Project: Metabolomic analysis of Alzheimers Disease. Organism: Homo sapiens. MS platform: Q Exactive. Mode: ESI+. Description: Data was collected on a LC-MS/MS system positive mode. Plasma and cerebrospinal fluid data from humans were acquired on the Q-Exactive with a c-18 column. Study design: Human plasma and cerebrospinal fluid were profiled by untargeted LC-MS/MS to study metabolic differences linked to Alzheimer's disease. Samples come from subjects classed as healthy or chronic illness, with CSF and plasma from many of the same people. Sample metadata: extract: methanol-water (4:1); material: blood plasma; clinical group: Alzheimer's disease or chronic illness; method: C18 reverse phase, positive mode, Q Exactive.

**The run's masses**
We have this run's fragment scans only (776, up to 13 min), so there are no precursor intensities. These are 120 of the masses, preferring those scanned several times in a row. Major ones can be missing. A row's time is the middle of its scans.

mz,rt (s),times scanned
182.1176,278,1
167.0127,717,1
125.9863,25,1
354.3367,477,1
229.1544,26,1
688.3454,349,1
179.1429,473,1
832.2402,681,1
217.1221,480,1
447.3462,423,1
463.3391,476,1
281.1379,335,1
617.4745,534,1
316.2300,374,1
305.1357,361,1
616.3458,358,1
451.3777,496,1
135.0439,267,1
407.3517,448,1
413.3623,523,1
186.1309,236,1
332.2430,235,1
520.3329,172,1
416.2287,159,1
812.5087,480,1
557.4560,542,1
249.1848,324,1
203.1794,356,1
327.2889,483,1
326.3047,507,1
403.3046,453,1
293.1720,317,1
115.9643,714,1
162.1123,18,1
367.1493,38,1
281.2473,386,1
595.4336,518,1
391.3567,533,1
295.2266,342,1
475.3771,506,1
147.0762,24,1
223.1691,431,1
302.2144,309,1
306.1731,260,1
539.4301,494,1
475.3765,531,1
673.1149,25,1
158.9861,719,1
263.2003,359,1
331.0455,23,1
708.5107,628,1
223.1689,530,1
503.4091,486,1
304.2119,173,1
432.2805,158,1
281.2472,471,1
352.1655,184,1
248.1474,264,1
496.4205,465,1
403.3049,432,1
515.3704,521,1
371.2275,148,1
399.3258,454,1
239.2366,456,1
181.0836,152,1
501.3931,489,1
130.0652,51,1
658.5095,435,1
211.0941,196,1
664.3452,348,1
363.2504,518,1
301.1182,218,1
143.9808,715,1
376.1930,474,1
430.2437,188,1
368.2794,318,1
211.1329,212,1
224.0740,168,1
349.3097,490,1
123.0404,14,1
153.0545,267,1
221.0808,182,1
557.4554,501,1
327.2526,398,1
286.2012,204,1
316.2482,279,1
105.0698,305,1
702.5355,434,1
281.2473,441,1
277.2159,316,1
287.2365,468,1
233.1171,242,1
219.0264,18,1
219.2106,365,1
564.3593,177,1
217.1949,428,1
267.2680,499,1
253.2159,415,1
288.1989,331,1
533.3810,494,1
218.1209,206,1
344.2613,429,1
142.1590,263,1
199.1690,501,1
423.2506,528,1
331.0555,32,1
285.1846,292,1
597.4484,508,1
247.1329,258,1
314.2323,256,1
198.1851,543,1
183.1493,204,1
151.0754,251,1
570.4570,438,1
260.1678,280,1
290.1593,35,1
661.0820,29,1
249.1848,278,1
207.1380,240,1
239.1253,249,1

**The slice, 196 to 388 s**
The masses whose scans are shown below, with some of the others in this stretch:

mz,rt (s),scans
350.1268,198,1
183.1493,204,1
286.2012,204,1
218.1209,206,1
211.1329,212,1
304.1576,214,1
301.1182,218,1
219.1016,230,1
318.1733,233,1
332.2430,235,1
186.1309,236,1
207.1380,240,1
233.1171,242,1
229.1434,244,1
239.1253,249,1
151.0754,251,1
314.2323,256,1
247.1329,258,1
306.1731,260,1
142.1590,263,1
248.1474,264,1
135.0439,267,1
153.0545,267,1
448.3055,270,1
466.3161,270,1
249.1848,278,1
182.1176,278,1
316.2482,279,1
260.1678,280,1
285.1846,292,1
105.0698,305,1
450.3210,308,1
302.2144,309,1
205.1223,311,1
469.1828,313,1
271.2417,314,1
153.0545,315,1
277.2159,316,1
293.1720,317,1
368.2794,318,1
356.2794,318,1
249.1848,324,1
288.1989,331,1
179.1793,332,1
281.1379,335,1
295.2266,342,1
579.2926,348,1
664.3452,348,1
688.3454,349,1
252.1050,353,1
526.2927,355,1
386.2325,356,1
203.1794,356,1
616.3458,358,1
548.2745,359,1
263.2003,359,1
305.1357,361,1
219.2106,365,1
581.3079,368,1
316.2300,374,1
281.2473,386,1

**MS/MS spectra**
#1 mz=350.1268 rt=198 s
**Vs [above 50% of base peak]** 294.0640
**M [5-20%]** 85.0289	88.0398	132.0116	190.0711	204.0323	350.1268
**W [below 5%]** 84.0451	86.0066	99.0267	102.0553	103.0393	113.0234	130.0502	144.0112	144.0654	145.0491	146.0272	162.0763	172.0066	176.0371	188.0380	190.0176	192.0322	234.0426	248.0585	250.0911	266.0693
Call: Fragments with one fitting formula: 88.0398 C3H6NO2+, 85.0289 C4H5O2+. No confident formula. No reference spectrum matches.

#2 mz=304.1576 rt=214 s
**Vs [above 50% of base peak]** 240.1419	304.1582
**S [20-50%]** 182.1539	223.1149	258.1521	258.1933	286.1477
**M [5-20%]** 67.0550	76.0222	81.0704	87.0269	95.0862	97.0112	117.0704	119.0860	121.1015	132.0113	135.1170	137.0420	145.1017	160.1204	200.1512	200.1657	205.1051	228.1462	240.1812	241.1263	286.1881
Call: C14H26NO4S+; most likely C14H25NO4S as [M+H]+. No structure assigned. A better scan would help confirm this.
Fragment ions: m/z 67.0550 C5H7+; m/z 76.0222 C2H6NS+; m/z 81.0704 C6H9+; m/z 87.0269 C4H7S+; m/z 95.0862 C7H11+; m/z 97.0112 C5H5S+; m/z 117.0704 C9H9+; m/z 119.0860 C9H11+; m/z 121.1015 C9H13+; m/z 132.0113 C4H6NO2S+; m/z 135.1170 C10H15+; m/z 137.0420 C8H9S+; m/z 145.1017 C11H13+; m/z 182.1539 C11H20NO+; m/z 200.1657 C11H22NO2+; m/z 205.1051 C13H17S+; m/z 223.1149 C13H19OS+; m/z 240.1419 C13H22NOS+; m/z 241.1263 C13H21O2S+; m/z 258.1521 C13H24NO2S+; m/z 286.1477 C14H24NO3S+; m/z 304.1582 precursor
Chance of each structure for C14H25NO4S [M+H]+: O=C(O)CCCCCCCCCC1NC(C(=O)O)CS1 (in silico), p=0.14; something else, p=0.86

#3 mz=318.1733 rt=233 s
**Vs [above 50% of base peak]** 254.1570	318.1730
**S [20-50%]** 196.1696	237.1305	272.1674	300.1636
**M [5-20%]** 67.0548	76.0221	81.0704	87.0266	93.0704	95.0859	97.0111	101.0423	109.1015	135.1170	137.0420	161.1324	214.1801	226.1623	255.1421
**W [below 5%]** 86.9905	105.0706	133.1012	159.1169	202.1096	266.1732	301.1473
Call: C15H28NO4S+; most likely C15H27NO4S as [M+H]+. No structure assigned.
Fragment ions: m/z 67.0548 C5H7+; m/z 76.0221 C2H6NS+; m/z 81.0704 C6H9+; m/z 86.9905 C3H3OS+; m/z 87.0266 C4H7S+; m/z 93.0704 C7H9+; m/z 95.0859 C7H11+; m/z 97.0111 C5H5S+; m/z 101.0423 C5H9S+; m/z 105.0706 C8H9+; m/z 109.1015 C8H13+; m/z 133.1012 C10H13+; m/z 135.1170 C10H15+; m/z 137.0420 C8H9S+; m/z 159.1169 C12H15+; m/z 161.1324 C12H17+; m/z 196.1696 C12H22NO+; m/z 214.1801 C12H24NO2+; m/z 226.1623 C13H24NS+; m/z 237.1305 C14H21OS+; m/z 255.1421 C14H23O2S+; m/z 300.1636 C15H26NO3S+; m/z 301.1473 C15H25O4S+; m/z 318.1730 precursor
Chance of each structure for C15H27NO4S [M+H]+: O=C(O)CCCCCCCCCCC1NC(C(=O)O)CS1 (in silico), p=0.15; O=C(O)CCCCCCCCC=CCNC(CS)C(=O)O (in silico), p=0.05; something else, p=0.80

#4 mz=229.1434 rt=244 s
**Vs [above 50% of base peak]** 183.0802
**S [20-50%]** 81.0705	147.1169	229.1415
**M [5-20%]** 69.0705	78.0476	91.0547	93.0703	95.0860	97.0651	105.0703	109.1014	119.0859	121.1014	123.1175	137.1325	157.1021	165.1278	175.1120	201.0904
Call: Precursor loses 3 H2O to 175.1120, CH2O2 + H2O to 165.1278. Fragments with one fitting formula: 165.1278 C11H17O+, 137.1325 C10H17+, 123.1175 C9H15+, 121.1014 C9H13+, 109.1014 C8H13+, 97.0651 C6H9O+, 95.0860 C7H11+, 93.0703 C7H9+, 81.0705 C6H9+, 69.0705 C5H9+. No confident formula. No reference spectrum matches.

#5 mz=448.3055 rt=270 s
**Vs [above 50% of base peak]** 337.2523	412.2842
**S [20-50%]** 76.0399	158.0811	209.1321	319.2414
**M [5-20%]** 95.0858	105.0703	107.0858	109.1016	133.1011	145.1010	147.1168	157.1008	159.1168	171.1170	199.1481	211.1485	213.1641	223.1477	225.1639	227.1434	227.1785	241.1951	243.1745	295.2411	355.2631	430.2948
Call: [M+H-H2O]+ of C26H43NO6; best candidate, uncertain: glycocholic acid, CC(CCC(=O)NCC(=O)O)C1CCC2C3C(O)CC4CC(O)CCC4(C)C3CC(O)C12C.

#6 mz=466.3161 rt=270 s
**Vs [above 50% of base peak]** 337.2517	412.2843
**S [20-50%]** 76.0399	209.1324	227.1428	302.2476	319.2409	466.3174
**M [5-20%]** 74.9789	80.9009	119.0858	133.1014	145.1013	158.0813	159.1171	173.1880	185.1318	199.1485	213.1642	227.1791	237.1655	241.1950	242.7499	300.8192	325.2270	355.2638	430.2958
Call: Elutes with scan 5, and together they fit one molecule, C26H43NO6, as [M+H-H2O]+ there and [M+H]+ here. Neutral formula C26H43NO6 ([M+H]+); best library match glycocholic acid, SMILES CC(CCC(O)=NCC(=O)O)C1CCC2C3C(O)CC4CC(O)CCC4(C)C3CC(O)C12C. Isomers are not excluded.
Fragment ions: m/z 76.0399 C2H6NO2+; m/z 158.0813 C7H12NO3+ (*C(C)CCC(O)=NCC(=O)O); m/z 159.1171 C12H15+; m/z 199.1485 C15H19+; m/z 209.1324 C16H17+; m/z 213.1642 C16H21+; m/z 227.1428 C16H19O+; m/z 241.1950 C18H25+; m/z 412.2843 C23H40O6+•; m/z 430.2958 C26H40NO4+; m/z 466.3174 precursor

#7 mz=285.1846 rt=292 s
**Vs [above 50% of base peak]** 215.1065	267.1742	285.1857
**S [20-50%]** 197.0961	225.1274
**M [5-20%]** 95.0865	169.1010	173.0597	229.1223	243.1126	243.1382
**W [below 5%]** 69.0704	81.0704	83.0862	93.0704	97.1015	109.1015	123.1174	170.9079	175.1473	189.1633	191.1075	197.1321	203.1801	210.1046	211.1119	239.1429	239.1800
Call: C19H25O2+; most likely C19H24O2 as [M+H]+. No structure assigned.
Fragment ions: m/z 95.0865 C7H11+; m/z 169.1010 C13H13+; m/z 173.0597 C11H9O2+; m/z 191.1075 C12H15O2+; m/z 197.0961 C14H13O+; m/z 215.1065 C14H15O2+; m/z 225.1274 C16H17O+; m/z 229.1223 C15H17O2+; m/z 239.1800 C18H23+; m/z 243.1382 C16H19O2+; m/z 267.1742 C19H23O+; m/z 285.1857 precursor

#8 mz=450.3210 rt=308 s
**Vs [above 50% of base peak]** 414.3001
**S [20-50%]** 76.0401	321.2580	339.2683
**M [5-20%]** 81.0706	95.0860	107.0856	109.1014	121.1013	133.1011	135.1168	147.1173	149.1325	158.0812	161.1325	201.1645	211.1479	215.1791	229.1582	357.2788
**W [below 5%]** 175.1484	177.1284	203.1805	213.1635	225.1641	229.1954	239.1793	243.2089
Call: [M+H]+ of Glycoursodeoxycholic acid (C26H43NO5); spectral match. CC(CCC(=O)NCC(=O)O)C1CCC2C3C(O)CC4CC(O)CCC4(C)C3CCC12C Could also be glycodeoxycholic acid (CC(CCC(=O)NCC(=O)O)C1CCC2C3CCC4CC(O)CCC4(C)C3CC(O)C12C).
Fragment ions: m/z 76.0401 C2H6NO2+; m/z 81.0706 C6H9+; m/z 95.0860 C7H11+; m/z 107.0856 C8H11+; m/z 109.1014 C8H13+; m/z 121.1013 C9H13+; m/z 133.1011 C10H13+; m/z 135.1168 C10H15+; m/z 147.1173 C11H15+; m/z 149.1325 C11H17+; m/z 158.0812 C7H12NO3+; m/z 161.1325 C12H17+; m/z 175.1484 C13H19+; m/z 177.1284 C12H17O+; m/z 201.1645 C15H21+; m/z 203.1805 C15H23+; m/z 211.1479 C16H19+; m/z 213.1635 C16H21+; m/z 215.1791 C16H23+; m/z 225.1641 C17H21+; m/z 239.1793 C18H23+; m/z 321.2580 C24H33+; m/z 339.2683 C24H35O+

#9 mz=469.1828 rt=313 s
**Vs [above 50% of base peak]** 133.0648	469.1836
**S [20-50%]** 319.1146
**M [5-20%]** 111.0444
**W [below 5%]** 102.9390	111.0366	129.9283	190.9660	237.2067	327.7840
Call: C24H30NaO8+; most likely C24H30O8 as [M+Na]+. No structure assigned.
Fragment ions: m/z 111.0444 C6H7O2+; m/z 133.0648 C9H9O+; m/z 469.1836 precursor

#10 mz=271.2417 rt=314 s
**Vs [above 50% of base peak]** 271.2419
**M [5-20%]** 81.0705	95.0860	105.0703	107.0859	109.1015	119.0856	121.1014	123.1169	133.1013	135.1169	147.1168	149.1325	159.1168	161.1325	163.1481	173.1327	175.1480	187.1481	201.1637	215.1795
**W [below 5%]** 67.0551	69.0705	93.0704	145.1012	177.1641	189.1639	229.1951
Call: Ion formula C20H31+; adduct and structure open.
Fragment ions: m/z 67.0551 C5H7+; m/z 69.0705 C5H9+; m/z 81.0705 C6H9+; m/z 93.0704 C7H9+; m/z 95.0860 C7H11+; m/z 105.0703 C8H9+; m/z 107.0859 C8H11+; m/z 109.1015 C8H13+; m/z 119.0856 C9H11+; m/z 121.1014 C9H13+; m/z 123.1169 C9H15+; m/z 133.1013 C10H13+; m/z 135.1169 C10H15+; m/z 145.1012 C11H13+; m/z 147.1168 C11H15+; m/z 149.1325 C11H17+; m/z 159.1168 C12H15+; m/z 161.1325 C12H17+; m/z 163.1481 C12H19+; m/z 173.1327 C13H17+; m/z 175.1480 C13H19+; m/z 177.1641 C13H21+; m/z 187.1481 C14H19+; m/z 189.1639 C14H21+; m/z 201.1637 C15H21+; m/z 215.1795 C16H23+; m/z 229.1951 C17H25+; m/z 271.2419 precursor

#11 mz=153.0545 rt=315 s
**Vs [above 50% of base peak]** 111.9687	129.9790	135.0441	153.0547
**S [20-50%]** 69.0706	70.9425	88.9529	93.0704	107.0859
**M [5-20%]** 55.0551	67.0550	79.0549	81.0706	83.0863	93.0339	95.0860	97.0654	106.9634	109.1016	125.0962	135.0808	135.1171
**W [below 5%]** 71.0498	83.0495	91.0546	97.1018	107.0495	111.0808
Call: C8H9O3+; most likely C8H8O3 as [M+H]+. No structure assigned.

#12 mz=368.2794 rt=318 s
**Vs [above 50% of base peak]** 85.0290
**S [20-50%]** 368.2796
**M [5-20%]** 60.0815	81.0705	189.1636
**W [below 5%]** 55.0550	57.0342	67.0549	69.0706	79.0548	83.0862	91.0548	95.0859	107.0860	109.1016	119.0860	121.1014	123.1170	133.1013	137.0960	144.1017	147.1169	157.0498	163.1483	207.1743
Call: CAR 14:2, C21H37NO4, [M+H]+; acylcarnitine by its class-specific fragments. Double-bond position and branching are not determined.
Fragment ions: m/z 60.0815 C3H10N+; m/z 81.0705 C6H9+; m/z 85.0290 C4H5O2+; m/z 189.1636 C14H21+; m/z 368.2796 precursor

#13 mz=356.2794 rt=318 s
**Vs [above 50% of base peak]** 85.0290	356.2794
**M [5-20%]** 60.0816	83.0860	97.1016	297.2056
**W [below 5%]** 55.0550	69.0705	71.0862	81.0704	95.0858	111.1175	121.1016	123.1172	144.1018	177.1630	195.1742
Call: CAR 13:1, C20H37NO4, [M+H]+; acylcarnitine by its class-specific fragments. The chain is known only by its carbons and double bonds.
Fragment ions: m/z 60.0816 C3H10N+; m/z 69.0705 C5H9+; m/z 83.0860 C6H11+; m/z 85.0290 C4H5O2+; m/z 97.1016 C7H13+; m/z 356.2794 precursor

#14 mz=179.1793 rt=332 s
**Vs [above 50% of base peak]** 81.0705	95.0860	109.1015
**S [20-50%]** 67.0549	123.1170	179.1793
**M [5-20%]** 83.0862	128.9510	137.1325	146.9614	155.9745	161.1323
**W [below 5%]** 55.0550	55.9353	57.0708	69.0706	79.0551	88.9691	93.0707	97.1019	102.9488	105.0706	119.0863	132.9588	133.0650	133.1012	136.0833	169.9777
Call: Ion formula C13H23+; adduct and structure open.
Fragment ions: m/z 55.0550 C4H7+; m/z 67.0549 C5H7+; m/z 69.0706 C5H9+; m/z 81.0705 C6H9+; m/z 83.0862 C6H11+; m/z 95.0860 C7H11+; m/z 109.1015 C8H13+; m/z 123.1170 C9H15+; m/z 137.1325 C10H17+; m/z 179.1793 precursor

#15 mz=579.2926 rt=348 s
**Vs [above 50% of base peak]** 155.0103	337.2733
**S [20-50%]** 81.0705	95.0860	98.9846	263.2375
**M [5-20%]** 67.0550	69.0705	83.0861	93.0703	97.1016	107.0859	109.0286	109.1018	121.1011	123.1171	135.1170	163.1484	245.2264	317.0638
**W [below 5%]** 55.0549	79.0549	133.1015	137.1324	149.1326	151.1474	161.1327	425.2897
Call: Ion formula probably C27H48O11P+.
Fragment ions: m/z 67.0550 C5H7+; m/z 69.0705 C5H9+; m/z 81.0705 C6H9+; m/z 83.0861 C6H11+; m/z 93.0703 C7H9+; m/z 95.0860 C7H11+; m/z 97.1016 C7H13+; m/z 98.9846 H4O4P+; m/z 107.0859 C8H11+; m/z 109.0286 C6H5O2+; m/z 109.1018 C8H13+; m/z 121.1011 C9H13+; m/z 123.1171 C9H15+; m/z 133.1015 C10H13+; m/z 135.1170 C10H15+; m/z 137.1324 C10H17+; m/z 149.1326 C11H17+; m/z 155.0103 C3H8O5P+; m/z 161.1327 C12H17+; m/z 163.1484 C12H19+; m/z 245.2264 C18H29+; m/z 263.2375 C18H31O+; m/z 317.0638 C9H18O10P+

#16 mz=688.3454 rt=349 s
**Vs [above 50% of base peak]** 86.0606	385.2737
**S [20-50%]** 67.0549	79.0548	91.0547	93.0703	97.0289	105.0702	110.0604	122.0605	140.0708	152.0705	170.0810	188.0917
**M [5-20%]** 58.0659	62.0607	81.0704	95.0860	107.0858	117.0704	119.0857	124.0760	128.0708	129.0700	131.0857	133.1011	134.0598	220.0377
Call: [M+H]+ of C33H54NO12P; a weak lead is CCC=CCC=CCC=CCC=CCC=CCC=CCCC(=O)OC(CO)COP(=O)(O)OCCNCC1(O)OCC(O)C(O)C1O or something close to it.
Fragment ions: m/z 58.0659 C3H8N+; m/z 62.0607 C2H8NO+; m/z 67.0549 C5H7+; m/z 79.0548 C6H7+; m/z 81.0704 C6H9+; m/z 86.0606 C4H8NO+; m/z 91.0547 C7H7+; m/z 93.0703 C7H9+; m/z 95.0860 C7H11+; m/z 97.0289 C5H5O2+; m/z 105.0702 C8H9+; m/z 107.0858 C8H11+; m/z 110.0604 C6H8NO+; m/z 117.0704 C9H9+; m/z 119.0857 C9H11+; m/z 122.0605 C7H8NO+; m/z 124.0760 C7H10NO+; m/z 128.0708 C6H10NO2+; m/z 129.0700 C10H9+; m/z 131.0857 C10H11+; m/z 133.1011 C10H13+; m/z 134.0598 C8H8NO+; m/z 140.0708 C7H10NO2+; m/z 152.0705 C8H10NO2+; m/z 170.0810 C8H12NO3+; m/z 188.0917 C8H14NO4+; m/z 220.0377 C7H11NO5P+; m/z 385.2737 C25H37O3+

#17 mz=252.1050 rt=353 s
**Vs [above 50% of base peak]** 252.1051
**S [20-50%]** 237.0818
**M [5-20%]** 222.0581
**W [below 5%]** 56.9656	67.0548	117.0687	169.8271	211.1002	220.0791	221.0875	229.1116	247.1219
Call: Ion formula probably C13H18NO2S+.
Fragment ions: m/z 67.0548 C5H7+; m/z 220.0791 C12H14NOS+; m/z 222.0581 C11H12NO2S+; m/z 237.0818 C12H15NO2S+•; m/z 252.1051 precursor

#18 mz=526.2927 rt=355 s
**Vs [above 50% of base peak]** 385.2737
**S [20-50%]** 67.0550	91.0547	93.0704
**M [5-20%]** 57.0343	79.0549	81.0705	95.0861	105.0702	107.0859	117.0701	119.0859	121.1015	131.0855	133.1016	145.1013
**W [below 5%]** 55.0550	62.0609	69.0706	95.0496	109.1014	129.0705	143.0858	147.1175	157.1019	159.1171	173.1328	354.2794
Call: [M+H]+ of LPE 22:6, C27H44NO7P (rule-based lipid annotation). The chain is known only by its carbons and double bonds.
Fragment ions: m/z 57.0343 C3H5O+; m/z 67.0550 C5H7+; m/z 69.0706 C5H9+; m/z 79.0549 C6H7+; m/z 81.0705 C6H9+; m/z 91.0547 C7H7+; m/z 93.0704 C7H9+; m/z 95.0861 C7H11+; m/z 105.0702 C8H9+; m/z 107.0859 C8H11+; m/z 117.0701 C9H9+; m/z 119.0859 C9H11+; m/z 121.1015 C9H13+; m/z 131.0855 C10H11+; m/z 133.1016 C10H13+; m/z 145.1013 C11H13+; m/z 147.1175 C11H15+; m/z 159.1171 C12H15+

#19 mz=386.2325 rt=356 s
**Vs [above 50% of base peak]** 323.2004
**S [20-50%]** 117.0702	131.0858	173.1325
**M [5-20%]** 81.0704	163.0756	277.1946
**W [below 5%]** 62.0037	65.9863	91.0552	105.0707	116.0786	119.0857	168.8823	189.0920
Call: Ion formula C23H32NO4+; adduct and structure open.

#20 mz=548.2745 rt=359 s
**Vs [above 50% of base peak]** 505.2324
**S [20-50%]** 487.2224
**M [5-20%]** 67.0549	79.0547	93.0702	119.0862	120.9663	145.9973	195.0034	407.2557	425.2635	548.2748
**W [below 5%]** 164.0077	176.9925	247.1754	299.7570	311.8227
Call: Comes out with scan 18, and together they fit one molecule, C27H44NO7P, as [M+H]+ there and [M+Na]+ here. That would make the ion C27H44NNaO7P+.

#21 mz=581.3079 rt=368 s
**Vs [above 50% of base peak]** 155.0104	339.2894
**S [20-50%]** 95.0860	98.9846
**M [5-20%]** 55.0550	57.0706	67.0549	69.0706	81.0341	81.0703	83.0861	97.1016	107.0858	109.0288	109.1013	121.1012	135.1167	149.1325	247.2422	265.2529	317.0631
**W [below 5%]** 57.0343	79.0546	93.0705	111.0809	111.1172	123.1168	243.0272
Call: A weak lead: LPI 18:1, C27H51O12P, [M+H-H2O]+.
Fragment ions: m/z 55.0550 C4H7+; m/z 57.0706 C4H9+; m/z 67.0549 C5H7+; m/z 69.0706 C5H9+; m/z 81.0341 C5H5O+; m/z 81.0703 C6H9+; m/z 83.0861 C6H11+; m/z 93.0705 C7H9+; m/z 95.0860 C7H11+; m/z 97.1016 C7H13+; m/z 98.9846 H4O4P+; m/z 107.0858 C8H11+; m/z 109.0288 C6H5O2+; m/z 109.1013 C8H13+; m/z 111.1172 C8H15+; m/z 121.1012 C9H13+; m/z 135.1167 C10H15+; m/z 149.1325 C11H17+; m/z 155.0104 C3H8O5P+; m/z 247.2422 C18H31+; m/z 265.2529 C18H33O+; m/z 339.2894 C21H39O3+

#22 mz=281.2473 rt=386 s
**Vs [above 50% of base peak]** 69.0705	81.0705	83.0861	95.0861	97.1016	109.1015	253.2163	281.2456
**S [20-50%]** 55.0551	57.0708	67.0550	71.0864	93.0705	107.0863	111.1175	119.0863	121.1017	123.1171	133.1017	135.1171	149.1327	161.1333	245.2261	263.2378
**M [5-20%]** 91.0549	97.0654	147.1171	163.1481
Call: Precursor loses H2O to 263.2378, C2H4 to 253.2163, 2 H2O to 245.2261. Formula candidates: C18H33O2+ 0.91. If C18H33O2+: assigned ions: 263.2378 C18H31O+, 253.2163 C16H29O2+, 245.2261 C18H29+, 163.1481 C12H19+, 149.1327 C11H17+, 147.1171 C11H15+, 135.1171 C10H15+, 133.1017 C10H13+, 123.1171 C9H15+, 121.1017 C9H13+, 119.0863 C9H11+, 111.1175 C8H15+, 109.1015 C8H13+, 107.0863 C8H11+, 97.1016 C7H13+, 97.0654 C6H9O+, 95.0861 C7H11+, 93.0705 C7H9+, 91.0549 C7H7+, 83.0861 C6H11+, 81.0705 C6H9+, 71.0864 C5H11+, 69.0705 C5H9+, 67.0550 C5H7+, 57.0708 C4H9+, 55.0551 C4H7+. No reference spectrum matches.

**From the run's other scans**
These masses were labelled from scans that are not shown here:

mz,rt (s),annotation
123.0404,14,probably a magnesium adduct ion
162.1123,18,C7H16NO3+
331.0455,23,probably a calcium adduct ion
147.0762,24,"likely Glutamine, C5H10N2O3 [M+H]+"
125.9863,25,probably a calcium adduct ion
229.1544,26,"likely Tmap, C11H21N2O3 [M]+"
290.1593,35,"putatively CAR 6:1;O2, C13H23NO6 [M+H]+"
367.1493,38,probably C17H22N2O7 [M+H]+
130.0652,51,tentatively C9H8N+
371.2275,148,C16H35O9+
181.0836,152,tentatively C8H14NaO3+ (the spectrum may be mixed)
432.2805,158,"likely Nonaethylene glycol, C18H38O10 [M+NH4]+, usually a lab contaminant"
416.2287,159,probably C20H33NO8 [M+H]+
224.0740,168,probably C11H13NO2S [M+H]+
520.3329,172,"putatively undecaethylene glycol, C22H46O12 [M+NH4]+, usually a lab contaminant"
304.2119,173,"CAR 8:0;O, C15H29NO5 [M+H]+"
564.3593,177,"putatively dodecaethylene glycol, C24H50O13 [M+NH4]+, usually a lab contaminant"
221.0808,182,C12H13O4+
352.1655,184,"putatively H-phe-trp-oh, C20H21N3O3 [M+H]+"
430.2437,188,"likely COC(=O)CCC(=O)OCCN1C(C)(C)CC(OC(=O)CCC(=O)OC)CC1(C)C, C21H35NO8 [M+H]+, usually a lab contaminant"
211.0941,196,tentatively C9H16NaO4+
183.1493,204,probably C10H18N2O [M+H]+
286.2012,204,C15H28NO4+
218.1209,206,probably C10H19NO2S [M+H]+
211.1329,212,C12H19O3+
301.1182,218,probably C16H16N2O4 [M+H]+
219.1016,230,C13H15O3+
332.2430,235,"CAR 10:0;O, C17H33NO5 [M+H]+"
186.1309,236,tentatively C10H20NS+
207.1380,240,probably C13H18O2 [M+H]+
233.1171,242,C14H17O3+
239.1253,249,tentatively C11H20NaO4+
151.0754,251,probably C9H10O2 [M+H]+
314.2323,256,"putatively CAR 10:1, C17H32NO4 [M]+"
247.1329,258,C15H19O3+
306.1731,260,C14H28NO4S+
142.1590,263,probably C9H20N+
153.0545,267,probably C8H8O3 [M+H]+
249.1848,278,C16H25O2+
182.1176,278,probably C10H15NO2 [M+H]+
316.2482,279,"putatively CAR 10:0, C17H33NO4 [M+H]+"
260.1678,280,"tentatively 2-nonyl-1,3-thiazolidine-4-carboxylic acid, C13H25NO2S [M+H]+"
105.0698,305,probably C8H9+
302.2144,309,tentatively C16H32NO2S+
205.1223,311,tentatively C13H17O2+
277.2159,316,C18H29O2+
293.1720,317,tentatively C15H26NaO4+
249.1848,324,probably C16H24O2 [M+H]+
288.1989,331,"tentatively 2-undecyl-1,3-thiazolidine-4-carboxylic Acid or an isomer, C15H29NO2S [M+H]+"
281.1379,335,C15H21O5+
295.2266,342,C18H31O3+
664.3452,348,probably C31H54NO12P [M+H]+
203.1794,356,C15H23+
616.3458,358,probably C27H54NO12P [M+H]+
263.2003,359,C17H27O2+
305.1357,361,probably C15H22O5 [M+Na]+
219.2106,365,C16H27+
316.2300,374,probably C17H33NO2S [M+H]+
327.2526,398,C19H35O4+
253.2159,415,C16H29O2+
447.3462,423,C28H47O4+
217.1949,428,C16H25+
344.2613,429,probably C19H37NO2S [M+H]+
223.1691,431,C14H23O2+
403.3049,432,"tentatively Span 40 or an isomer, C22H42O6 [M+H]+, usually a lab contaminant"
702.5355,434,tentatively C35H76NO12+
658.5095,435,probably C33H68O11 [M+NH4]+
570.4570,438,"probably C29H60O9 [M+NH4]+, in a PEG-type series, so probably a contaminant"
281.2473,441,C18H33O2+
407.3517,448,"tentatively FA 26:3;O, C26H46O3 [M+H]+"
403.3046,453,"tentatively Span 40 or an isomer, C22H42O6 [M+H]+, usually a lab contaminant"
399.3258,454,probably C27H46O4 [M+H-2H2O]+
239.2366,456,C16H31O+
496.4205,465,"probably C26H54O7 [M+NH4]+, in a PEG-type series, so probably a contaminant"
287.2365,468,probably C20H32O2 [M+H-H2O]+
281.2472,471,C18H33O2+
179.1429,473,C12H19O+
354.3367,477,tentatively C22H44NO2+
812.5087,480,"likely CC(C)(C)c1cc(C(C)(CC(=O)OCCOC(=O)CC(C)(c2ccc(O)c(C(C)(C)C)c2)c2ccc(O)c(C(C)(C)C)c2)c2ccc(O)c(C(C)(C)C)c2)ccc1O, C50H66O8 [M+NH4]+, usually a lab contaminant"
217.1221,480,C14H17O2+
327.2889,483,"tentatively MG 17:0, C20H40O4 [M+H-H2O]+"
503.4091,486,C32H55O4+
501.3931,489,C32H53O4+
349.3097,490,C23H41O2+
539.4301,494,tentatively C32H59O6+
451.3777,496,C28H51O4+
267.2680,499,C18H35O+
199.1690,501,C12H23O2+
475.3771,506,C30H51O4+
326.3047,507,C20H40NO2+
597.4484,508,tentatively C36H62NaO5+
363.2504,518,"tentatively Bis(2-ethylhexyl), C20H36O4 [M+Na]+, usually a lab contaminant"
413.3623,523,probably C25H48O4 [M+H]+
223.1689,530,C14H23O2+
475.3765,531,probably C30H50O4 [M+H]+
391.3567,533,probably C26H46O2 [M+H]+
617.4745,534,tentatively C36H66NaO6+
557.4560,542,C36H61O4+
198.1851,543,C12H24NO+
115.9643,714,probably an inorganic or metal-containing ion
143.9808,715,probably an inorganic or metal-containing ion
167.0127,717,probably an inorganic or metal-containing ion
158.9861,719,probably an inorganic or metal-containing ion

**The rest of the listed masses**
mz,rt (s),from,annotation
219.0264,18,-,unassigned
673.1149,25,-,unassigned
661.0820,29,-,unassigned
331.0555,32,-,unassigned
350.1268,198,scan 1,unassigned
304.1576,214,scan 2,probably C14H25NO4S [M+H]+
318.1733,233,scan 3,probably C15H27NO4S [M+H]+
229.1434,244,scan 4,unassigned
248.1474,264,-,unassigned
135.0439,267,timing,probably [M+H-H2O]+ of the molecule that gives 153.0545 (C8H8O3)
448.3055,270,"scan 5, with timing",probably [M+H-H2O]+ of the molecule that gives 466.3161 (putatively glycocholic acid)
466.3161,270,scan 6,"putatively glycocholic acid, C26H43NO6 [M+H]+"
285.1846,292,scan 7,probably C19H24O2 [M+H]+
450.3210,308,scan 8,"putatively Glycoursodeoxycholic acid or an isomer, C26H43NO5 [M+H]+"
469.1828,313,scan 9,probably C24H30O8 [M+Na]+
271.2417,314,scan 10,C20H31+
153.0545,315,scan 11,probably C8H8O3 [M+H]+
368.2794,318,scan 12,"CAR 14:2, C21H37NO4 [M+H]+"
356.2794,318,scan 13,"CAR 13:1, C20H37NO4 [M+H]+"
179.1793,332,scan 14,C13H23+
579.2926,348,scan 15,tentatively C27H48O11P+
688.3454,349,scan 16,"tentatively CCC=CCC=CCC=CCC=CCC=CCC=CCCC(=O)OC(CO)COP(=O)(O)OCCNCC1(O)OCC(O)C(O)C1O or an isomer, C33H54NO12P [M+H]+"
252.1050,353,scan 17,tentatively C13H18NO2S+
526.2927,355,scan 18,"LPE 22:6, C27H44NO7P [M+H]+"
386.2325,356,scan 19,probably C23H32NO4+
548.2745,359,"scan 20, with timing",probably [M+Na]+ of the molecule that gives 526.2927 (LPE 22:6)
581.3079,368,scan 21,"tentatively LPI 18:1, C27H51O12P [M+H-H2O]+"
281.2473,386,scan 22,unassigned
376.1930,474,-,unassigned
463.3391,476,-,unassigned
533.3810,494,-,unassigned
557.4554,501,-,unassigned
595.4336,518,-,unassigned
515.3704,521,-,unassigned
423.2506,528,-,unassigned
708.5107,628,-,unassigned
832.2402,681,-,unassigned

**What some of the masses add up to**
- At 267 s, 2 masses probably come from one molecule, C8H8O3: 153.0545 [M+H]+ and 135.0439 [M+H-H2O]+.
- At 270 s, 2 masses probably come from one molecule, putatively glycocholic acid (C26H43NO6): 466.3161 [M+H]+ and 448.3055 [M+H-H2O]+.
- At 355 s, 2 masses probably come from one molecule, LPE 22:6 (C27H44NO7P): 526.2927 [M+H]+ and 548.2745 [M+Na]+.